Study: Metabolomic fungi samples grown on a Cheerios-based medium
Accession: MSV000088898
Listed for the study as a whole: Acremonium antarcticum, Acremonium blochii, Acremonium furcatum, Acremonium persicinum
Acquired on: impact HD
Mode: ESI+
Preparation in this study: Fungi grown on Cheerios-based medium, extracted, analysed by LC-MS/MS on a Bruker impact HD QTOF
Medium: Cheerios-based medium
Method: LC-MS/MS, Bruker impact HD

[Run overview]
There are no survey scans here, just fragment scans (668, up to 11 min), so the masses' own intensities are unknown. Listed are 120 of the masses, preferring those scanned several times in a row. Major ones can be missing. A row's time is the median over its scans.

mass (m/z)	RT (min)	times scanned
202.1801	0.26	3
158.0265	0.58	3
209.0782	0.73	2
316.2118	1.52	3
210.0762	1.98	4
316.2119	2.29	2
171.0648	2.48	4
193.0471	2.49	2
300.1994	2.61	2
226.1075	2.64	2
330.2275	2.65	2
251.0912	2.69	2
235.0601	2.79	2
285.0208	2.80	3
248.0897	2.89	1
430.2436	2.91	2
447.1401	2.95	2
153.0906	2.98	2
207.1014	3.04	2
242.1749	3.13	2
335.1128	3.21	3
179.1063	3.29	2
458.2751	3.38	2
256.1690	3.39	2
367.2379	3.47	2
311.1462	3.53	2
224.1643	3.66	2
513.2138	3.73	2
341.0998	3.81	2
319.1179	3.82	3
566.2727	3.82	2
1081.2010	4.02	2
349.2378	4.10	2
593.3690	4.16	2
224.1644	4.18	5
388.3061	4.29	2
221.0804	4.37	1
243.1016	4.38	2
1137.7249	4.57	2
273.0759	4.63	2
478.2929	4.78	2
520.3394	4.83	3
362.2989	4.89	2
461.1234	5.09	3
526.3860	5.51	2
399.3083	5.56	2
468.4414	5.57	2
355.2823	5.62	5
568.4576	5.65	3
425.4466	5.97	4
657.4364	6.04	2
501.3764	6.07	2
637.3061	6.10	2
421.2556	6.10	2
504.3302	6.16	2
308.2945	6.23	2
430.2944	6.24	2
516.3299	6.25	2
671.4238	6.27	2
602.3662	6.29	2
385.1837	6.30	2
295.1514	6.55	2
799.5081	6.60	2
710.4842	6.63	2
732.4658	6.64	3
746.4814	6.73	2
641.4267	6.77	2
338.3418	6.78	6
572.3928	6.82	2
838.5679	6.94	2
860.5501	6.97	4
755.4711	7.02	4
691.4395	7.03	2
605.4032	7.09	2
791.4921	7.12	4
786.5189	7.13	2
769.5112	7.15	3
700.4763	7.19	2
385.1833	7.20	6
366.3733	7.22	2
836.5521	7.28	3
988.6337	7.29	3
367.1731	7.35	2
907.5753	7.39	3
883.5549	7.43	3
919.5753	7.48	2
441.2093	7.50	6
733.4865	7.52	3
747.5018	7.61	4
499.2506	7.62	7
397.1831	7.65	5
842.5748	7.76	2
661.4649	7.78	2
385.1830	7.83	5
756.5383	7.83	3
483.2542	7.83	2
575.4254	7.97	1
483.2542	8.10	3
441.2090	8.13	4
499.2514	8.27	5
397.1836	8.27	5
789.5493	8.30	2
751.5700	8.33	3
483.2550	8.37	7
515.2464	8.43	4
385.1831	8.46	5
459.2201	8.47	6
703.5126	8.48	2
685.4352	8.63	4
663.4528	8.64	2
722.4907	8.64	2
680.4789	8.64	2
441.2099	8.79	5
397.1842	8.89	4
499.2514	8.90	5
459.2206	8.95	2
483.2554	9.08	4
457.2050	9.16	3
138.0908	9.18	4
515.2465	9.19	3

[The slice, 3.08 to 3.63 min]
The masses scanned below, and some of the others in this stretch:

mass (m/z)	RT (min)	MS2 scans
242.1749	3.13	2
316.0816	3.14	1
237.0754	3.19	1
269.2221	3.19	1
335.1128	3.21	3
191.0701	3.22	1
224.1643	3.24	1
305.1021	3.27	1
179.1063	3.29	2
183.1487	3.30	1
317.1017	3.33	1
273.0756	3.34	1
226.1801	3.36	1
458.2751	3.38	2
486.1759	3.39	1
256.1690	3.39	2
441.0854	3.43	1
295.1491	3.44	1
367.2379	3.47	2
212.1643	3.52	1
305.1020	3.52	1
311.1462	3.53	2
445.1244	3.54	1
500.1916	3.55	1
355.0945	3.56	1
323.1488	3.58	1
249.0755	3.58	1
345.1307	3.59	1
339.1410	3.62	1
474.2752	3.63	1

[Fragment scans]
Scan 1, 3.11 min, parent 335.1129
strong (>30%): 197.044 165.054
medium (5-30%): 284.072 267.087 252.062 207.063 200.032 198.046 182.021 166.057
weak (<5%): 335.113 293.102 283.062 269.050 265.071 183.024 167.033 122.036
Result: Tentatively COC1=CC(=O)CC(C)C12Oc1c(O)c(OC)cc(OC)c1C2=O or a related isomer (C17H18O7, [M+H]+). Likely class: Benzofurans.
Fragment ions:
- 335.113 C17H19O7+ precursor
- 197.044 C9H9O5+
- 182.021 C8H6O5+•
- 167.033 C8H7O4+
- 165.054 C9H9O3+
Candidates for C17H18O7 [M+H]+, with the chance of each:
- 36% COC1=CC(=O)CC(C)C12Oc1c(O)c(OC)cc(OC)c1C2=O
- 4% COC1=CC(=O)CC(C)C12Oc1cc(OC)c(O)c(OC)c1C2=O (in silico)
- 60% other

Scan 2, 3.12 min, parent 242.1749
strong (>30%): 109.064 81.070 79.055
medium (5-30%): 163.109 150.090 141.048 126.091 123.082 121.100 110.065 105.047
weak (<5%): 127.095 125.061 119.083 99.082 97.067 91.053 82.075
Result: Tentatively CC=CC=C(C)C(=O)NC(CO)C(C)(O)CC or a related isomer (C13H23NO3, [M+H]+). A better scan would help confirm this.
Fragment ions:
- 126.091 C7H12NO+
- 109.064 C7H9O+
- 81.070 C6H9+
- 79.055 C6H7+
Candidates for C13H23NO3 [M+H]+, with the chance of each:
- 39% CC=CC=C(C)C(=O)NC(CO)C(C)(O)CC
- 61% other

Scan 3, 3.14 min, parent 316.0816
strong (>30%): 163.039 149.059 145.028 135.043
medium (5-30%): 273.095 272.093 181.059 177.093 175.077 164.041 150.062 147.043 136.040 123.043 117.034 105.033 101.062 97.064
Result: The ion is C16H14NO6+.
Fragment ions:
- 163.039 C9H7O3+
- 149.059 C9H9O2+
- 145.028 C9H5O2+
- 136.040 C7H6NO2+
- 135.043 C8H7O2+
- 117.034 C8H5O+
- 105.033 C7H5O+
- 97.064 C6H9O+

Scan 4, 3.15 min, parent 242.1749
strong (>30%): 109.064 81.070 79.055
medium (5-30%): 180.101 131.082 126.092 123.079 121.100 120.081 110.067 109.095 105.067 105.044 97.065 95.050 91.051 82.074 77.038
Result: Tentatively CC=CC=C(C)C(=O)NC(CO)C(C)(O)CC or a related isomer (C13H23NO3, [M+H]+).
Fragment ions:
- 180.101 C10H14NO2+
- 126.092 C7H12NO+
- 121.100 C9H13+
- 120.081 C8H10N+
- 109.064 C7H9O+
- 97.065 C6H9O+
- 81.070 C6H9+
- 79.055 C6H7+
- 77.038 C6H5+
Candidates for C13H23NO3 [M+H]+, with the chance of each:
- 43% CC=CC=C(C)C(=O)NC(CO)C(C)(O)CC
- 57% other

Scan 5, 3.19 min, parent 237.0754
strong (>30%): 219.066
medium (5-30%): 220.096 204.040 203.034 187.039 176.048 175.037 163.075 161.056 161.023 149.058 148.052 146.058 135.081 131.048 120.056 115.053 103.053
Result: The ion is C12H13O5+.

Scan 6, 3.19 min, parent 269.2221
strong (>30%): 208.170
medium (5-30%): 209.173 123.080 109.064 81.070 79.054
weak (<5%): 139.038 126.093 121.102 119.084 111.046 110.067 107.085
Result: Best ion formula, uncertain: C15H29N2O2+.
Fragment ions:
- 208.170 C13H22NO+
- 109.064 C7H9O+
- 81.070 C6H9+
- 79.054 C6H7+

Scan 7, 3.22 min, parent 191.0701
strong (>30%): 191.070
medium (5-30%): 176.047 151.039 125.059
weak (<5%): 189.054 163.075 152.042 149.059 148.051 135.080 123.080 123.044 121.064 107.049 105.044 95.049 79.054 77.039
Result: Tentatively Altechromone A, Cc1cc(=O)c2c(C)cc(O)cc2o1 (C11H10O3, [M+H]+).
Fragment ions:
- 191.070 C11H11O3+ precursor
- 176.047 C10H8O3+•
- 163.075 C10H11O2+
- 151.039 C8H7O3+
- 135.080 C9H11O+
- 125.059 C7H9O2+
- 121.064 C8H9O+
- 107.049 C7H7O+
- 95.049 C6H7O+
- 79.054 C6H7+
- 77.039 C6H5+
Candidates for C11H10O3 [M+H]+, with the chance of each:
- 52% Altechromone A, Cc1cc(=O)c2c(C)cc(O)cc2o1
- 7% 7-Hydroxy-3,5-dimethyl-1H-isochromen-1-one, Cc1cc2c(C)cc(O)cc2c(=O)o1
- 7% 6-hydroxy-2,7-dimethylchromen-4-one, Cc1cc(=O)c2cc(O)c(C)cc2o1
- 7% 7-hydroxy-2,8-dimethylchromen-4-one, Cc1cc(=O)c2ccc(O)c(C)c2o1
- 27% other

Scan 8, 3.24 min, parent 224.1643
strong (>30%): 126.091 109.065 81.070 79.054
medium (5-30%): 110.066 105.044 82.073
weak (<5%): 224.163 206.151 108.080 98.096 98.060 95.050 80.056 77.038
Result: Likely formula C13H21NO2 ([M+H]+, ion C13H22NO2+).
Fragment ions:
- 224.163 C13H22NO2+ precursor
- 126.091 C7H12NO+
- 109.065 C7H9O+
- 98.096 C6H12N+
- 81.070 C6H9+
- 79.054 C6H7+

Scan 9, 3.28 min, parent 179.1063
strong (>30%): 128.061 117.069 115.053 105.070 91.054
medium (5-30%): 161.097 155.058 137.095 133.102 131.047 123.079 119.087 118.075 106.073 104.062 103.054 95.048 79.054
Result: The ion is C11H15O2+. Another ion of the same compound would help confirm this.
Fragment ions:
- 137.095 C9H13O+
- 133.102 C10H13+
- 117.069 C9H9+
- 115.053 C9H7+
- 105.070 C8H9+
- 104.062 C8H8+•
- 103.054 C8H7+
- 95.048 C6H7O+
- 91.054 C7H7+
- 79.054 C6H7+

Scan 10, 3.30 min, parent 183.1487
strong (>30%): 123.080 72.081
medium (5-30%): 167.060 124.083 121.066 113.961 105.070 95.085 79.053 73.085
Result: Best ion formula, uncertain: C10H19N2O+. A better scan would help confirm this.
Fragment ions:
- 105.070 C8H9+
- 95.085 C7H11+
- 72.081 C4H10N+

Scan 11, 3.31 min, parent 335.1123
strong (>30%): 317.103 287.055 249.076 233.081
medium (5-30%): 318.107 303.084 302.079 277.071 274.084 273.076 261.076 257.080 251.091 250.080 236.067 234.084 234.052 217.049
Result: Likely formula C17H18O7 ([M+H]+, ion C17H19O7+).
Fragment ions:
- 302.079 C16H14O6+•
- 287.055 C15H11O6+
- 273.076 C15H13O5+
- 257.080 C15H13O4+
- 251.091 C13H15O5+
- 249.076 C13H13O5+
- 234.052 C12H10O5+•
- 233.081 C13H13O4+
- 217.049 C12H9O4+
Candidates for C17H18O7 [M+H]+, with the chance of each:
- 13% COC1=CC(=O)CC(C)(O)C12Oc1cc(OC)cc(OC)c1C2=O (in silico)
- 87% other

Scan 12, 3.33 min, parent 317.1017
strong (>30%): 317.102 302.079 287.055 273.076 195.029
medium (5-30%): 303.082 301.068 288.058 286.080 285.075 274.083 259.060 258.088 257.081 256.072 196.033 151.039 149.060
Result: Likely formula C17H16O6 ([M+H]+, ion C17H17O6+).
Fragment ions:
- 317.102 C17H17O6+ precursor
- 287.055 C15H11O6+
- 285.075 C16H13O5+
- 274.083 C15H14O5+•
- 273.076 C15H13O5+
- 259.060 C14H11O5+
- 258.088 C15H14O4+•
- 257.081 C15H13O4+
- 256.072 C15H12O4+•
- 195.029 C9H7O5+
- 151.039 C8H7O3+
- 149.060 C9H9O2+
Candidates for C17H16O6 [M+H]+, with the chance of each:
- 15% Dechlorodehydrogriseofulvin, COC1=CC(=O)C=C(C)C12Oc1cc(OC)cc(OC)c1C2=O
- 85% other

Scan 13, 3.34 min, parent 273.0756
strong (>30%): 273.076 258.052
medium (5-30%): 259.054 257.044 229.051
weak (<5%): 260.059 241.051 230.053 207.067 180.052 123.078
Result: Likely formula C15H12O5 ([M+H]+, ion C15H13O5+).
Fragment ions:
- 273.076 C15H13O5+ precursor
- 258.052 C14H10O5+•
- 257.044 C14H9O5+

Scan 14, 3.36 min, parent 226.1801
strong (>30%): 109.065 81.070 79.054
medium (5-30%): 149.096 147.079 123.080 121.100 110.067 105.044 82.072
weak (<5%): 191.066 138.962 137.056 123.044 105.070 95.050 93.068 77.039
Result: The ion is C13H24NO2+.
Fragment ions:
- 149.096 C10H13O+
- 121.100 C9H13+
- 109.065 C7H9O+
- 81.070 C6H9+
- 79.054 C6H7+
- 77.039 C6H5+

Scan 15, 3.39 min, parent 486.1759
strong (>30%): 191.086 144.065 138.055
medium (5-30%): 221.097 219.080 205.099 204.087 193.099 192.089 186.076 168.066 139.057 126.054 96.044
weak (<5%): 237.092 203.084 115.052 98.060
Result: Best ion formula, uncertain: C25H28NO9+.
Fragment ions:
- 219.080 C16H11O+
- 204.087 C8H14NO5+
- 186.076 C8H12NO4+
- 168.066 C8H10NO3+
- 144.065 C6H10NO3+
- 138.055 C7H8NO2+
- 126.054 C6H8NO2+
- 98.060 C5H8NO+
- 96.044 C5H6NO+

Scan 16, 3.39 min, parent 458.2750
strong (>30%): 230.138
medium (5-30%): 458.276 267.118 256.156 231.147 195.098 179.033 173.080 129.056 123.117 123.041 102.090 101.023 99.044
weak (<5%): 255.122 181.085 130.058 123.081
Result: Likely formula C23H39NO8 ([M+H]+, ion C23H40NO8+).
Fragment ions:
- 458.276 C23H40NO8+ precursor
- 255.122 C13H19O5+
- 230.138 C11H20NO4+
- 181.085 C10H13O3+
- 179.033 C9H7O4+
- 173.080 C8H13O4+
- 129.056 C9H7N+•
- 123.117 C9H15+
- 101.023 C4H5O3+
- 99.044 C5H7O2+
Candidates for C23H39NO8 [M+H]+, with the chance of each:
- 22% CCOC(=O)CCC(=O)OCCN1C(C)(C)CC(OC(=O)CCC(=O)OCC)CC1(C)C (in silico)
- 78% other

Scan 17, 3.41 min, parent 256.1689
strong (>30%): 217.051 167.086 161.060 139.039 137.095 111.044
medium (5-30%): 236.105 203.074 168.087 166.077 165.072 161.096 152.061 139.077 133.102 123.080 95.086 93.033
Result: The ion is C17H22NO+. A better scan would help confirm this. Much of the strong signal is not assigned to this ion.

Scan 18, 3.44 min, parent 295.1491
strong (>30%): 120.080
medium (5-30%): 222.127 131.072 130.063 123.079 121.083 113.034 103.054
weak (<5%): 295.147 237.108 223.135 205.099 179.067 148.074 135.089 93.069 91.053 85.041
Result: Fragments with one fitting formula: 103.054 C8H7+. No confident formula. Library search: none.

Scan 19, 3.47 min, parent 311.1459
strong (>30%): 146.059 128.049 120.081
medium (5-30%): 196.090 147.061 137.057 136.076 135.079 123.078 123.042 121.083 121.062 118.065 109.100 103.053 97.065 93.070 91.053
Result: Fragments with one fitting formula: 128.049 C9H6N+, 120.081 C8H10N+, 109.100 C8H13+, 97.065 C6H9O+, 93.070 C7H9+. No confident formula. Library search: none.

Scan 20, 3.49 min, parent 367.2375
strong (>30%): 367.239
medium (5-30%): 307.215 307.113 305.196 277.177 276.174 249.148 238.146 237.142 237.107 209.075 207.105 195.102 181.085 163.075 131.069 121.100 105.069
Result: Best ion formula, uncertain: C23H31N2O2+.

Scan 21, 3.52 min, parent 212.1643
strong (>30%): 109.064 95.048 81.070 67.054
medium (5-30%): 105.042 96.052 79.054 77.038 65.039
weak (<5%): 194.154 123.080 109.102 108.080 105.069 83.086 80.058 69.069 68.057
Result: The ion is C12H22NO2+.
Fragment ions:
- 109.064 C7H9O+
- 95.048 C6H7O+
- 81.070 C6H9+
- 79.054 C6H7+
- 77.038 C6H5+
- 67.054 C5H7+
- 65.039 C5H5+

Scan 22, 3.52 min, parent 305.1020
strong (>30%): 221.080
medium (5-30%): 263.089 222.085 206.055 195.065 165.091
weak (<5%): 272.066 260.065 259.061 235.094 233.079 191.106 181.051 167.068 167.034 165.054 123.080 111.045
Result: Likely formula C16H16O6 ([M+H]+, ion C16H17O6+). A better scan would help confirm this.
Fragment ions:
- 221.080 C12H13O4+
- 195.065 C10H11O4+
- 167.034 C8H7O4+
- 165.091 C10H13O2+
- 165.054 C9H9O3+

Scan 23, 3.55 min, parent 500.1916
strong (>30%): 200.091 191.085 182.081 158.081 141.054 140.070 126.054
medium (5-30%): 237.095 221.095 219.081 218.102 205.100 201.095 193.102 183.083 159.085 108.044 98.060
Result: Level 2: C26H29NO9 | [M+H]+ | c1cccc(C2=C(C(O)c3ccccc3)C(=O)OC2OC2OC(COC)C(O)C(O)C2N=C(C)O)c1.
Fragment ions:
- 221.095 C16H13O+
- 218.102 C9H16NO5+ (piece *C1OC(COC)C(O)C(O)C1N=C(C)O)
- 205.100 C16H13+
- 200.091 C9H14NO4+
- 191.085 C15H11+
- 182.081 C9H12NO3+
- 158.081 C7H12NO3+
- 141.054 C7H9O3+
- 140.070 C7H10NO2+
- 126.054 C6H8NO2+
- 108.044 C6H6NO+
- 98.060 C5H8NO+

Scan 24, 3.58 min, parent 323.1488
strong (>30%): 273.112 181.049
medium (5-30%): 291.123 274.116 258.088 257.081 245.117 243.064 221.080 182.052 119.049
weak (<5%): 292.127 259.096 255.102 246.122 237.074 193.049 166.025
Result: Likely formula C17H22O6 ([M+H]+, ion C17H23O6+).
Fragment ions:
- 291.123 C16H19O5+
- 273.112 C16H17O4+
- 259.096 C15H15O4+
- 257.081 C15H13O4+
- 255.102 C16H15O3+
- 245.117 C15H17O3+
- 221.080 C12H13O4+
- 181.049 C9H9O4+
- 119.049 C8H7O+

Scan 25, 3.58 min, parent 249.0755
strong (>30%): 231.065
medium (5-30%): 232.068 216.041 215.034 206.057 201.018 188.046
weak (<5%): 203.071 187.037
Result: Likely formula C13H12O5 ([M+H]+, ion C13H13O5+).
Fragment ions:
- 231.065 C13H11O4+
- 216.041 C12H8O4+•
- 215.034 C12H7O4+
Candidates for C13H12O5 [M+H]+, with the chance of each:
- 13% 4,9-dimethoxy-7H-furo[3,2-g]chromen-7-ol, COc1c2c(c(OC)c3occc13)OC(O)C=C2
- 3% COc1cc2oc(C)cc(=O)c2c(O)c1C(C)=O (in silico)
- 84% other

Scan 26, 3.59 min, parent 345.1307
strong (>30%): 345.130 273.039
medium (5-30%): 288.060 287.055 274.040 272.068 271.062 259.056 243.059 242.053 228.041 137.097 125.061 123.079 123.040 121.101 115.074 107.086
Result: Comes out with scan 24, and together they fit one molecule, C17H22O6, as [M+H]+ there and [M+Na]+ here. That would make the ion C17H22NaO6+.

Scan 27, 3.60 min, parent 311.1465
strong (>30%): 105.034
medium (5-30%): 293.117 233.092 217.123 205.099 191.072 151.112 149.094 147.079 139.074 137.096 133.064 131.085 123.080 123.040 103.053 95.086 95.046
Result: Best ion formula, uncertain: C14H24NaO6+. A better scan would help confirm this.
Fragment ions:
- 217.123 C14H17O2+
- 151.112 C10H15O+
- 149.094 C8H14NaO+
- 147.079 C10H11O+
- 137.096 C9H13O+
- 133.064 C9H9O+
- 131.085 C10H11+
- 105.034 C7H5O+
- 95.046 C4H8NaO+

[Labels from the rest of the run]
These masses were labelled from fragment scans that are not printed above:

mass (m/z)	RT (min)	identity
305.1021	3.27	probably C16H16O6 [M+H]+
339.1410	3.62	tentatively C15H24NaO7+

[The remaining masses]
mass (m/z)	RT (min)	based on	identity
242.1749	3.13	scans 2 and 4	tentatively CC=CC=C(C)C(=O)NC(CO)C(C)(O)CC or an isomer, C13H23NO3 [M+H]+
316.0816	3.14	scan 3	C16H14NO6+
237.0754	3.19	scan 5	probably C12H13O5+
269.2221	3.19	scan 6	tentatively C15H29N2O2+
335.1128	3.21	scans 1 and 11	tentatively COC1=CC(=O)CC(C)C12Oc1c(O)c(OC)cc(OC)c1C2=O or an isomer, C17H18O7 [M+H]+
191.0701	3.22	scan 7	tentatively Altechromone A, C11H10O3 [M+H]+
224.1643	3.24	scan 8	probably C13H21NO2 [M+H]+
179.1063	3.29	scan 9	probably C11H15O2+
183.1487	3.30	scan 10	tentatively C10H19N2O+
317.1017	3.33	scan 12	probably C17H16O6 [M+H]+
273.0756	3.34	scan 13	probably C15H12O5 [M+H]+
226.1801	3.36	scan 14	C13H24NO2+
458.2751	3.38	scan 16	probably C23H39NO8 [M+H]+
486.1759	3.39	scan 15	tentatively C25H28NO9+
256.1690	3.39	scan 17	probably C17H22NO+ (the spectrum may be mixed)
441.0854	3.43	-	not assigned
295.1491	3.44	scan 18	not assigned
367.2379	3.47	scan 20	tentatively C23H31N2O2+
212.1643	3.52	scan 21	C12H22NO2+
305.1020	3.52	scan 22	probably C16H16O6 [M+H]+
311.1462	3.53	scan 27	tentatively C14H24NaO6+
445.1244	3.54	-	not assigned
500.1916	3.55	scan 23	putatively COCC1OC(OC2OC(=O)C(C(O)c3ccccc3)=C2c2ccccc2)C(N=C(C)O)C(O)C1O, C26H29NO9 [M+H]+
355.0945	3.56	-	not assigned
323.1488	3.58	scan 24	probably C17H22O6 [M+H]+
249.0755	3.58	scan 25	probably C13H12O5 [M+H]+
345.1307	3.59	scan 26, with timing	probably [M+Na]+ of the molecule that gives 323.1488 (C17H22O6)
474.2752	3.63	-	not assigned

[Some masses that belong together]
- At 3.58 min, 2 masses probably come from one molecule, C17H22O6: 323.1488 [M+H]+ and 345.1307 [M+Na]+.